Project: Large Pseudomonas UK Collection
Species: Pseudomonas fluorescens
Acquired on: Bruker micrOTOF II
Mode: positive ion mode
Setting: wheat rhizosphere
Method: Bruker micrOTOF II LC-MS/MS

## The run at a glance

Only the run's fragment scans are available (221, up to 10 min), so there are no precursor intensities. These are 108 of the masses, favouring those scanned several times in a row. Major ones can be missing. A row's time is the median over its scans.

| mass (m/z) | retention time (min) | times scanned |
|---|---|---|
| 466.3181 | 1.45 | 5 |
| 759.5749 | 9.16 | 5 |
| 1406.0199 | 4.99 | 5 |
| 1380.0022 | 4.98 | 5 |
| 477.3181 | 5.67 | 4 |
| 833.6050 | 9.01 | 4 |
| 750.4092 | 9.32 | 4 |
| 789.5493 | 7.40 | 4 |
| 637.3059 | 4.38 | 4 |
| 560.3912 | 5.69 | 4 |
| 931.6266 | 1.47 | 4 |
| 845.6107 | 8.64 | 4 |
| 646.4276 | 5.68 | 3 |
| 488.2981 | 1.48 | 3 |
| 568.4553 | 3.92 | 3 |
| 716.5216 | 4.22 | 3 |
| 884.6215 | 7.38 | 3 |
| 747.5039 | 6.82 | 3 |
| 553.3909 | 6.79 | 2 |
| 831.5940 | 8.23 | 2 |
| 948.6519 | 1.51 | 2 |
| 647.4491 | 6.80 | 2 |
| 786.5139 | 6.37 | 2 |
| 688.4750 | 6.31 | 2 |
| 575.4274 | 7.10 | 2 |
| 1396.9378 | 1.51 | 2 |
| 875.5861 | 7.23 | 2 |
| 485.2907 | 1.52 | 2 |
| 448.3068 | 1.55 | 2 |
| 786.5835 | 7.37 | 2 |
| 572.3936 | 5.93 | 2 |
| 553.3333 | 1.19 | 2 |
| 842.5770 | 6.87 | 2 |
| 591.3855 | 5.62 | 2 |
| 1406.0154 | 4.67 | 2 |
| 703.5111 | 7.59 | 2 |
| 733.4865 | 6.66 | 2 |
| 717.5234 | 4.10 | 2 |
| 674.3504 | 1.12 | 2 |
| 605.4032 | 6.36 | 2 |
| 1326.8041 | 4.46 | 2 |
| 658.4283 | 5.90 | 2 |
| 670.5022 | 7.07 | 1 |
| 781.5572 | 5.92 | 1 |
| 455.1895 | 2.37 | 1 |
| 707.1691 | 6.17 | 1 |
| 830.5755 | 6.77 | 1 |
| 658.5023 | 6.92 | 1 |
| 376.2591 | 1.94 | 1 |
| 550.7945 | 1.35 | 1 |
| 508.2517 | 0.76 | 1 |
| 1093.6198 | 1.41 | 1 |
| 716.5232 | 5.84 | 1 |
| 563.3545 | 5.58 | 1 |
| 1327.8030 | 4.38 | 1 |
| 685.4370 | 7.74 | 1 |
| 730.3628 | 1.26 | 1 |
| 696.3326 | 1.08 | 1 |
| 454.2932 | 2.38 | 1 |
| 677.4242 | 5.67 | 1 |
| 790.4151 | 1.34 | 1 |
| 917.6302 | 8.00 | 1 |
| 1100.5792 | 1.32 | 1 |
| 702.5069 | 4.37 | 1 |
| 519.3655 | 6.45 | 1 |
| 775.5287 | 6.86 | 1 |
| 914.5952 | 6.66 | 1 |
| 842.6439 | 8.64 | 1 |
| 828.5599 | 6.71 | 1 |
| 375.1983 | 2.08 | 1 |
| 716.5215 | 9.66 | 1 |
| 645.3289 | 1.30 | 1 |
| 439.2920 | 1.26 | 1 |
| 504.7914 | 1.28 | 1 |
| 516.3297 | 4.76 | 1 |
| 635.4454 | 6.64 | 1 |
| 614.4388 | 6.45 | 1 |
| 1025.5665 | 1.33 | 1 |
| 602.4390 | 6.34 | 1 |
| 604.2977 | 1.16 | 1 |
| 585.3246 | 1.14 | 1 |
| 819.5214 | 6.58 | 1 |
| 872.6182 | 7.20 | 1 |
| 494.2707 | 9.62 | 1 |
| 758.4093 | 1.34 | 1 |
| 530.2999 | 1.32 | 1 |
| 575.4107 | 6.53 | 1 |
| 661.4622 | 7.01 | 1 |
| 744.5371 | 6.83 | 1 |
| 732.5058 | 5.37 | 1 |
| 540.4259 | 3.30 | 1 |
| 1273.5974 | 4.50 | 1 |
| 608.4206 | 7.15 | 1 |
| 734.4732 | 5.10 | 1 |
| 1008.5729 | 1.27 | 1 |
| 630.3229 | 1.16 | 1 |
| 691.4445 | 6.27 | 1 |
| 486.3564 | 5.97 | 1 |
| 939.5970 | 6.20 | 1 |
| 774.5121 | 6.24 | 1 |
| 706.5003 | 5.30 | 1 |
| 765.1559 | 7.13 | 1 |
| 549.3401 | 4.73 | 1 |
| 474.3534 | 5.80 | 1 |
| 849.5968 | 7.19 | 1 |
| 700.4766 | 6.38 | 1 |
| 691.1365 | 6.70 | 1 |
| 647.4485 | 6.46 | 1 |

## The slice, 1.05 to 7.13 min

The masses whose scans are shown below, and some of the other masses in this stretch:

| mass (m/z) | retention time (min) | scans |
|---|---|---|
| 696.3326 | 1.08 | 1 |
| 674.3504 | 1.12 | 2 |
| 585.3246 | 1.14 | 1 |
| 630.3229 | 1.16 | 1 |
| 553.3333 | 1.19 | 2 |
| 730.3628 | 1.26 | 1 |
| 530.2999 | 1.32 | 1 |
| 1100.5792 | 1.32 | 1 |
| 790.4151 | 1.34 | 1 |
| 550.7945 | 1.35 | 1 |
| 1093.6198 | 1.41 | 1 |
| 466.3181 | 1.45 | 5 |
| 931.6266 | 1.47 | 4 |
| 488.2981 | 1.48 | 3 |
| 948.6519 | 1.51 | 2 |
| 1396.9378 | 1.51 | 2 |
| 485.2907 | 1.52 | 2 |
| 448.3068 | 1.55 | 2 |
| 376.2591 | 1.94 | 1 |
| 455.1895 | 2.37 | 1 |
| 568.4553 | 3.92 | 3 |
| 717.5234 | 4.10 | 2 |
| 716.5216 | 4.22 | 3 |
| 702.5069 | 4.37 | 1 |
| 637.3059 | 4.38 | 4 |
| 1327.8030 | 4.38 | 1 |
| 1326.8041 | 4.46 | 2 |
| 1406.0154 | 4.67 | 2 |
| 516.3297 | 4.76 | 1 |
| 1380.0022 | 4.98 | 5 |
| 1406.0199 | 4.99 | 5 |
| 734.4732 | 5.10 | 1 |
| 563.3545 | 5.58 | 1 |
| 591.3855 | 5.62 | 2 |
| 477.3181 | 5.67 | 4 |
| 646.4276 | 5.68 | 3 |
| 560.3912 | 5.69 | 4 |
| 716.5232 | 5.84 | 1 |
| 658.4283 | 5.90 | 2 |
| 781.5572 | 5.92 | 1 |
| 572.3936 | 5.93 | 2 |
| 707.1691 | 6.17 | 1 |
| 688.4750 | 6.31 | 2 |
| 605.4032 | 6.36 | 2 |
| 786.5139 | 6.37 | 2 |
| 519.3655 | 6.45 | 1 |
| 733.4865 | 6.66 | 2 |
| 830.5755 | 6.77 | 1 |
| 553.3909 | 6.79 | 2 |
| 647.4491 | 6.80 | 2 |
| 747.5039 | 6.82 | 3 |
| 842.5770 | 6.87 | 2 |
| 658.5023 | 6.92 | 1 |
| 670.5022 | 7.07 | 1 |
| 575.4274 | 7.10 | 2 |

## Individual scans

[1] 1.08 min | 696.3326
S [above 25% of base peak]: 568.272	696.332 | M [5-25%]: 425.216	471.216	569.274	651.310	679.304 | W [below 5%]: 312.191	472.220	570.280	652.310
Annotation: Ion C32H47N7NaO9+, likely [M+Na]+ of C32H47N7O9; structure open. (p = 0.96).
Possible structures for C32H47N7O9 [M+Na]+ (probability):
  CC(N)C(=O)NC(C(=O)N1CCCC1C(=O)NC(Cc1ccc(O)cc1)C(=O)N1CCCC1C(=O)NC(CCC(N)=O)C(=O)O)C(C)C 44%
  none of these 56%
Peaks:
  m/z 696.332 C32H47N7NaO9+ (precursor)
  m/z 679.304 C32H44N6NaO9+ (NH3 lost)
  m/z 651.310 C31H44N6NaO8+ (CH3NO lost)

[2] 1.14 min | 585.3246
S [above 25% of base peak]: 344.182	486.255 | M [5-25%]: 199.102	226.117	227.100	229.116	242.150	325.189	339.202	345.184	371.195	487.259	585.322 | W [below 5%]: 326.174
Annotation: Ion C26H45N6O9+, likely [M+H]+ of C26H44N6O9; structure open. (p = 0.95).
Peaks:
  m/z 585.322 C26H45N6O9+ (precursor)
  m/z 486.255 C21H36N5O8+ (C5H9NO lost)
  m/z 344.182 C15H26N3O6+
  m/z 242.150 C11H20N3O3+
  m/z 229.116 C8H15N5O3+•

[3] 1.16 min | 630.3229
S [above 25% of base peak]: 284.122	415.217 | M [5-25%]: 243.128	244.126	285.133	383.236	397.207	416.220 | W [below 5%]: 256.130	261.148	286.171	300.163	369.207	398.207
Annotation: Ion C30H44N7O8+, likely [M+H]+ of C30H43N7O8; structure open. (p = 0.84). Likely class: Polypeptides. A better scan would help confirm this.
Possible structures for C30H43N7O8 [M+H]+ (probability):
  NCCCCC(NC(=O)C1CCC(=O)N1)C(=O)NC(Cc1ccccc1)C(=O)N1CCCC1C(=O)NC(CCC(N)=O)C(=O)O (in silico) 18%
  none of these 82%
Peaks:
  m/z 415.217 C16H29N7O6+•
  m/z 398.207 C22H28N3O4+
  m/z 397.207 C18H29N4O6+
  m/z 285.133 C14H21O6+
  m/z 261.148 C16H21O3+
  m/z 244.126 C5H18N5O6+

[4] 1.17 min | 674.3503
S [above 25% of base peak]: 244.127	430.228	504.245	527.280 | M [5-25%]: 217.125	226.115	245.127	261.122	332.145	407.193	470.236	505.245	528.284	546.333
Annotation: Appears at about the same time as scan 1, and together they fit one molecule, C32H47N7O9, as [M+Na]+ there and [M+H]+ here. The ion is then C32H48N7O9+.
Possible structures for C32H47N7O9 [M+H]+ (probability):
  CC(N)C(=O)NC(C(=O)N1CCCC1C(=O)NC(Cc1ccc(O)cc1)C(=O)N1CCCC1C(=O)NC(CCC(N)=O)C(=O)O)C(C)C 21%
  none of these 79%
Peaks:
  m/z 546.333 C31H42N6O3+•
  m/z 527.280 C23H39N6O8+
  m/z 505.245 C27H37O9+
  m/z 504.245 C24H34N5O7+
  m/z 470.236 C19H32N7O7+
  m/z 430.228 C18H32N5O7+
  m/z 407.193 C19H27N4O6+
  m/z 332.145 C13H22N3O7+
  m/z 261.122 C12H15N5O2+•
  m/z 244.127 C8H16N6O3+•
  m/z 226.115 C5H16N5O5+

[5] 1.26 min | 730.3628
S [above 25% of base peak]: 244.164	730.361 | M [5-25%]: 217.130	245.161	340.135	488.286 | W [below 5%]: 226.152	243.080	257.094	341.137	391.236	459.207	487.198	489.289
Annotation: Ion C35H52N7O8S+, likely [M+H]+ of C35H51N7O8S; structure open. (p = 0.93).
Possible structures for C35H51N7O8S [M+H]+ (probability):
  CSCCC(NC(=O)C1CCC(=O)N1)C(=O)N1CCCC1C(=O)NC(Cc1ccccc1)C(=O)N1CCCC1C(=O)NC(CCCCN)C(=O)O (in silico) 23%
  none of these 77%
Peaks:
  m/z 730.361 C35H52N7O8S+ (precursor)
  m/z 487.198 C19H31N6O7S+
  m/z 459.207 C23H31N4O4S+
  m/z 340.135 C16H18N7S+
  m/z 245.161 C10H21N4O3+
  m/z 226.152 C6H20N5O4+
  m/z 217.130 C8H17N4O3+

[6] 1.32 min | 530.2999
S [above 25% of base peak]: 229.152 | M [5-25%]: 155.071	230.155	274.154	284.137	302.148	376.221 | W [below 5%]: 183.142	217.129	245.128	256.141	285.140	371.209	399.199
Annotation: Ion formula C27H40N5O6+; adduct and structure open.

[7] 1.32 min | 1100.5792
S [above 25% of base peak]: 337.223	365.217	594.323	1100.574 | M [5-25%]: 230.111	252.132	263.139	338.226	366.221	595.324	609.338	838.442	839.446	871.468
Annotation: Ion formula C55H78N11O13+; adduct and structure open. (p = 0.98). Likely class: Carboxylic acids and derivatives.
Peaks:
  m/z 1100.574 C55H78N11O13+ (precursor)
  m/z 263.139 C14H19N2O3+

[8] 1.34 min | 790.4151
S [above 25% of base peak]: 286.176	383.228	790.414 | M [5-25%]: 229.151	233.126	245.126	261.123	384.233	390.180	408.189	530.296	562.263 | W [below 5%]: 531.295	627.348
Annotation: [M+H]+ of C41H55N7O9; a weak lead is CCC(C)C(NC(=O)C1CCCN1C(=O)CNC(=O)C1CCCN1C(=O)C(Cc1ccccc1)NC(=O)C1CCCN1C(=O)C(N)Cc1ccc(O)cc1)C(=O)O or something close to it. (p = 0.68).
Peaks:
  m/z 790.414 C41H56N7O9+ (precursor)
  m/z 627.348 C32H47N6O7+
  m/z 562.263 C25H36N7O8+
  m/z 530.296 C27H40N5O6+
  m/z 286.176 C13H24N3O4+
  m/z 261.123 C14H17N2O3+

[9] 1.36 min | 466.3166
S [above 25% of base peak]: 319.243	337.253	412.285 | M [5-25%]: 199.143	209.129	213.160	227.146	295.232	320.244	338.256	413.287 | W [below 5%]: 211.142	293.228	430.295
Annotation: Tentatively glycocholic acid, CC(CCC(=O)NCC(=O)O)C1CCC2C3C(O)CC4CC(O)CCC4(C)C3CC(O)C12C (C26H43NO6, [M+H]+). (p = 0.56). Likely class: Steroids and steroid derivatives.
Possible structures for C26H43NO6 [M+H]+ (probability):
  glycocholic acid, CC(CCC(=O)NCC(=O)O)C1CCC2C3C(O)CC4CC(O)CCC4(C)C3CC(O)C12C 56%
  CC(CCC(=O)NCC(=O)O)C1CCC2C3(O)CCC4CC(O)CCC4(C)C3CC(O)C12C 6%
  none of these 38%
Peaks:
  m/z 430.295 C26H40NO4+ (2 H2O lost)
  m/z 412.285 C26H38NO3+ (3 H2O lost)
  m/z 337.253 C24H33O+
  m/z 319.243 C24H31+

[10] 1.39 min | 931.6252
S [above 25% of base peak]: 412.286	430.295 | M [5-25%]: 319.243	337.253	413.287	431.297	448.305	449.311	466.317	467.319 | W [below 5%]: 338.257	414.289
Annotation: Elutes with scan 9, and the two masses fit one molecule, C26H43NO6, as [M+H]+ there and [2M+H]+ here. The ion is then C52H87N2O12+.
Peaks:
  m/z 466.317 C26H44NO6+
  m/z 448.305 C26H42NO5+
  m/z 430.295 C26H40NO4+
  m/z 412.286 C26H38NO3+
  m/z 337.253 C24H33O+
  m/z 319.243 C24H31+

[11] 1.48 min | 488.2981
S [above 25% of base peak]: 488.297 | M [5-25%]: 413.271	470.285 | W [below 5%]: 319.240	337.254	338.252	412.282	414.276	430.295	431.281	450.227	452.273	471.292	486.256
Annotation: Appears at about the same time as scan 9, and the two masses fit one molecule, C26H43NO6, as [M+H]+ there and [M+Na]+ here. Tentatively glycocholic acid, CC(CCC(=O)NCC(=O)O)C1CCC2C3C(O)CC4CC(O)CCC4(C)C3CC(O)C12C (C26H43NO6, [M+Na]+).

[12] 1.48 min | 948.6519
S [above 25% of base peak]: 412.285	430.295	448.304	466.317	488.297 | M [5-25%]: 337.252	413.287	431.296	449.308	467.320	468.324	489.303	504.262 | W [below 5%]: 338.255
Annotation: Appears at about the same time as scan 9, and together they fit one molecule, C26H43NO6, as [M+H]+ there and [2M+NH4]+ here. [2M+NH4]+ of C26H43NO6; probably glycocholic acid, CC(CCC(=O)NCC(=O)O)C1CCC2C3C(O)CC4CC(O)CCC4(C)C3CC(O)C12C or a near isomer. Another ion of the same compound would help confirm this. (p = 0.78).
Peaks:
  m/z 488.297 C23H42N3O8+
  m/z 466.317 C26H44NO6+
  m/z 448.304 C26H42NO5+
  m/z 430.295 C26H40NO4+
  m/z 412.285 C26H38NO3+
  m/z 337.252 C24H33O+

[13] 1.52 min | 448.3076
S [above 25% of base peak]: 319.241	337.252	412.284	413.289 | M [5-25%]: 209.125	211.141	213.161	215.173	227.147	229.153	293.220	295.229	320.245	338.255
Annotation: Comes out with scan 12, and the two masses fit one molecule, C26H43NO6, as [2M+NH4]+ there and [M+H-H2O]+ here. That would make the ion C26H42NO5+.
Possible structures for C26H43NO6 [M+H-H2O]+ (probability):
  CC(CCC(=O)NCC(=O)O)C1CCC2C3CC(O)C4CC(O)CCC4(C)C3CC(O)C12C 10%
  glycocholic acid, CC(CCC(=O)NCC(=O)O)C1CCC2C3C(O)CC4CC(O)CCC4(C)C3CC(O)C12C 8%
  none of these 82%
Peaks:
  m/z 412.284 C26H38NO3+ (2 H2O lost)
  m/z 337.252 C24H33O+
  m/z 319.241 C24H31+

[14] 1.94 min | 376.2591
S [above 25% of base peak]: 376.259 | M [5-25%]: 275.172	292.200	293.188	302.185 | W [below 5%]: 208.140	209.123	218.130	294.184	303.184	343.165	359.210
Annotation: Tentatively CC(C)(C)C(=O)Nc1cc(NC(=O)C(C)(C)C)cc(NC(=O)C(C)(C)C)c1 (C21H33N3O3, [M+H]+). (p = 0.68). Likely class: Benzene and substituted derivatives.
Possible structures for C21H33N3O3 [M+H]+ (probability):
  CC(C)(C)C(=O)Nc1cc(NC(=O)C(C)(C)C)cc(NC(=O)C(C)(C)C)c1 68%
  none of these 32%
Peaks:
  m/z 376.259 C21H34N3O3+ (precursor)
  m/z 303.184 C18H25NO3+•
  m/z 302.185 C17H24N3O2+ (C4H10O lost)
  m/z 294.184 C20H24NO+
  m/z 293.188 C19H23N3+•
  m/z 218.130 C14H18O2+•

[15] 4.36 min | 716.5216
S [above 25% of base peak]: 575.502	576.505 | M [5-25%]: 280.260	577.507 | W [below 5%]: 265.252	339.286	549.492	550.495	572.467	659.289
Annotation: Ion formula C39H75NO8P+; adduct and structure open. (p = 1.00). Likely class: Glycerophospholipids.
Peaks:
  m/z 575.502 C37H67O4+

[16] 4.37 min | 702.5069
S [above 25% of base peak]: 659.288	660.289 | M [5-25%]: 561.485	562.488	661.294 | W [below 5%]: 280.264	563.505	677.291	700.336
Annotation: Ion formula C38H73NO8P+; adduct and structure open. Much of the strong signal is not assigned to this ion.

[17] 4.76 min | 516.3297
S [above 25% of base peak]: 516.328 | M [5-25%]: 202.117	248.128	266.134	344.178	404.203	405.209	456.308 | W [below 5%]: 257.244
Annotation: Ion formula probably C28H47NNaO6+. A better scan would help confirm this. (p = 0.71).
Peaks:
  m/z 516.328 C28H47NNaO6+ (precursor)
  m/z 456.308 C26H43NNaO4+ (C2H4O2 lost)
  m/z 404.203 C20H31NNaO6+
  m/z 248.128 C14H18NO3+

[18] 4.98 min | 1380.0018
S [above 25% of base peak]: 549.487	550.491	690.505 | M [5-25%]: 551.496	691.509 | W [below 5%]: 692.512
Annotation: Ion formula probably C74H145N2O16P2+. Another ion of the same compound would help confirm this. Much of the strong signal is not assigned to this ion.

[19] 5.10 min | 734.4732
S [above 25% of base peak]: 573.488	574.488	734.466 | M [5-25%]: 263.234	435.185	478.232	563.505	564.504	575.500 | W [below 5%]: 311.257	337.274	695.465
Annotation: Tentatively the lipid PE 34:4 (C39H70NO8P, [M+Na]+). (p = 0.57).
Peaks:
  m/z 734.466 C39H70NNaO8P+ (precursor)
  m/z 575.500 C35H68NaO4+
  m/z 573.488 C37H65O4+
  m/z 563.505 C36H67O4+
  m/z 478.232 C23H38NNaO6P+
  m/z 337.274 C21H37O3+
  m/z 311.257 C19H35O3+
  m/z 263.234 C16H32NaO+

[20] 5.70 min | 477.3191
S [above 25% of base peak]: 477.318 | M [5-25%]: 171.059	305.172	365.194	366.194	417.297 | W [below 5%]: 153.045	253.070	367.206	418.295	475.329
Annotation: Ion formula probably C26H46NaO6+. (p = 0.62).
Peaks:
  m/z 477.318 C26H46NaO6+ (precursor)
  m/z 417.297 C24H42NaO4+ (C2H4O2 lost)
  m/z 365.194 C18H30NaO6+
  m/z 305.172 C16H26NaO4+

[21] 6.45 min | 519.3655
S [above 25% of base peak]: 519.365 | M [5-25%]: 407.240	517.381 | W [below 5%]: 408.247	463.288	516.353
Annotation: Ion C29H52NaO6+, likely [M+Na]+ of C29H52O6; structure open. (p = 0.80).
Peaks:
  m/z 519.365 C29H52NaO6+ (precursor)
  m/z 407.240 C21H36NaO6+

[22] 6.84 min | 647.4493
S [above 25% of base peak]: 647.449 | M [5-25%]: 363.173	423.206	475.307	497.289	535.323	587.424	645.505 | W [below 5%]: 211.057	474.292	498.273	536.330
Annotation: Ion formula probably C36H64NaO8+.

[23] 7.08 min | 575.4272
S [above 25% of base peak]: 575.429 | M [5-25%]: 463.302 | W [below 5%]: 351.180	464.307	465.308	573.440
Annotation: Ion C33H60NaO6+, likely [M+Na]+ of C33H60O6; structure open. (p = 0.78).
Possible structures for C33H60O6 [M+Na]+ (probability):
  tris(2-ethylhexyl) cyclohexane-1,2,4-tricarboxylate, CCCCC(CC)COC(=O)C1CCC(C(=O)OCC(CC)CCCC)C(C(=O)OCC(CC)CCCC)C1 30%
  tris(2-ethylhexyl) cyclohexane-1,3,5-tricarboxylate, CCCCC(CC)COC(=O)C1CC(C(=O)OCC(CC)CCCC)CC(C(=O)OCC(CC)CCCC)C1 10%
  tris(2-ethylhexyl) cyclohexane-1,2,3-tricarboxylate, CCCCC(CC)COC(=O)C1CCCC(C(=O)OCC(CC)CCCC)C1C(=O)OCC(CC)CCCC 4%
  tris(6-methylheptyl) cyclohexane-1,2,4-tricarboxylate, CC(C)CCCCCOC(=O)C1CCC(C(=O)OCCCCCC(C)C)C(C(=O)OCCCCCC(C)C)C1 3%
  none of these 53%
Peaks:
  m/z 575.429 C33H60NaO6+ (precursor)
  m/z 463.302 C25H44NaO6+

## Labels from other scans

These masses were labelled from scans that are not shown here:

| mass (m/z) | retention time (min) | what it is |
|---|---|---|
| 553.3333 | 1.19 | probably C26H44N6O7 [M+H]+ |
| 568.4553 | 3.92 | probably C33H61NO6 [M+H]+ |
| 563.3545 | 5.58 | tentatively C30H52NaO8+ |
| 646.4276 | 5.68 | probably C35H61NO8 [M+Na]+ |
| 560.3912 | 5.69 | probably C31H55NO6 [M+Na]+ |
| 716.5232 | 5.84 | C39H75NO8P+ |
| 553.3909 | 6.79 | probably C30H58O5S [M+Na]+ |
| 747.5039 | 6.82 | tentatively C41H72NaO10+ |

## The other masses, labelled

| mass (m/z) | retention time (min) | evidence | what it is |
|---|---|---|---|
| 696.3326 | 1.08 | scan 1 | probably C32H47N7O9 [M+Na]+ |
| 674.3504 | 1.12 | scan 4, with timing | probably [M+H]+ of the molecule that gives 696.3326 (C32H47N7O9) |
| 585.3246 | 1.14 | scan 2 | probably C26H44N6O9 [M+H]+ |
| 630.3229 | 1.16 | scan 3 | probably C30H43N7O8 [M+H]+ |
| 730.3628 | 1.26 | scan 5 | probably C35H51N7O8S [M+H]+ |
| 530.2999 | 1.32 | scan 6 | probably C27H40N5O6+ |
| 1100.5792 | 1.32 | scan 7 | C55H78N11O13+ |
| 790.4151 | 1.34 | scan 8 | tentatively CCC(C)C(NC(=O)C1CCCN1C(=O)CNC(=O)C1CCCN1C(=O)C(Cc1ccccc1)NC(=O)C1CCCN1C(=O)C(N)Cc1ccc(O)cc1)C(=O)O or an isomer, C41H55N7O9 [M+H]+ |
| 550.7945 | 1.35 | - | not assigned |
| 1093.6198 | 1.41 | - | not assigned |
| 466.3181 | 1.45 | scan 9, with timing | probably [M+H]+ of the molecule that gives 948.6519 (likely glycocholic acid or an isomer) |
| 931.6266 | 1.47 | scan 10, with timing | probably [2M+H]+ of the molecule that gives 948.6519 (likely glycocholic acid or an isomer) |
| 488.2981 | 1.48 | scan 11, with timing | probably [M+Na]+ of the molecule that gives 948.6519 (likely glycocholic acid or an isomer) |
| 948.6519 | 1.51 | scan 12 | likely glycocholic acid or an isomer, C26H43NO6 [2M+NH4]+ |
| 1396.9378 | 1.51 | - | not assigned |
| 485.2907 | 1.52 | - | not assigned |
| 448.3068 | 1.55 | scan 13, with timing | probably [M+H-H2O]+ of the molecule that gives 948.6519 (likely glycocholic acid or an isomer) |
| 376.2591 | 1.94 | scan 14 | tentatively CC(C)(C)C(=O)Nc1cc(NC(=O)C(C)(C)C)cc(NC(=O)C(C)(C)C)c1, C21H33N3O3 [M+H]+, usually a lab contaminant |
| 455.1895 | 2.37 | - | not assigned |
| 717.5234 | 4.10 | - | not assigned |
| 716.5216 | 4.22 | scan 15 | C39H75NO8P+ |
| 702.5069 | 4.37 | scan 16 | probably C38H73NO8P+ (the spectrum may be mixed) |
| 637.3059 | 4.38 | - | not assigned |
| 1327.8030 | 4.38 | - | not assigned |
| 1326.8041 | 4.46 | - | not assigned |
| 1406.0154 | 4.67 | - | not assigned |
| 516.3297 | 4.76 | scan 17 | tentatively C28H47NNaO6+ |
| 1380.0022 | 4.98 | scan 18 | tentatively C74H145N2O16P2+ (the spectrum may be mixed) |
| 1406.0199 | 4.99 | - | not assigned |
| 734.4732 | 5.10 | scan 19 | tentatively PE 34:4, C39H70NO8P [M+Na]+ |
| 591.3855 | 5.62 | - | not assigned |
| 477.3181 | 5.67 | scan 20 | tentatively C26H46NaO6+ |
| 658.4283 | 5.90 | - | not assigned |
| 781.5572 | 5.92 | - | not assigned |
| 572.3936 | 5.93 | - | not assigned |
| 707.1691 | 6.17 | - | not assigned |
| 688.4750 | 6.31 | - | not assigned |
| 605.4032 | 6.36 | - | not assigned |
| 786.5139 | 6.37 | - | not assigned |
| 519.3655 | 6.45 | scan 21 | probably C29H52O6 [M+Na]+ |
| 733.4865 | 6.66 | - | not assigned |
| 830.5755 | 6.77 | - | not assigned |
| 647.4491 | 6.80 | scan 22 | tentatively C36H64NaO8+ |
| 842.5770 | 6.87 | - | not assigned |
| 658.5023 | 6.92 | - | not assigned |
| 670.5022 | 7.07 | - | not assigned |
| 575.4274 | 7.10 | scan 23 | probably C33H60O6 [M+Na]+ |

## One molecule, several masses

- At 1.08 min, 2 masses probably come from one molecule, C32H47N7O9: 696.3326 [M+Na]+ and 674.3504 [M+H]+.
- At 1.51 min, 5 masses probably come from one molecule, likely glycocholic acid or an isomer (C26H43NO6): 948.6519 [2M+NH4]+, 466.3181 [M+H]+, 488.2981 [M+Na]+, 448.3068 [M+H-H2O]+ and 931.6266 [2M+H]+.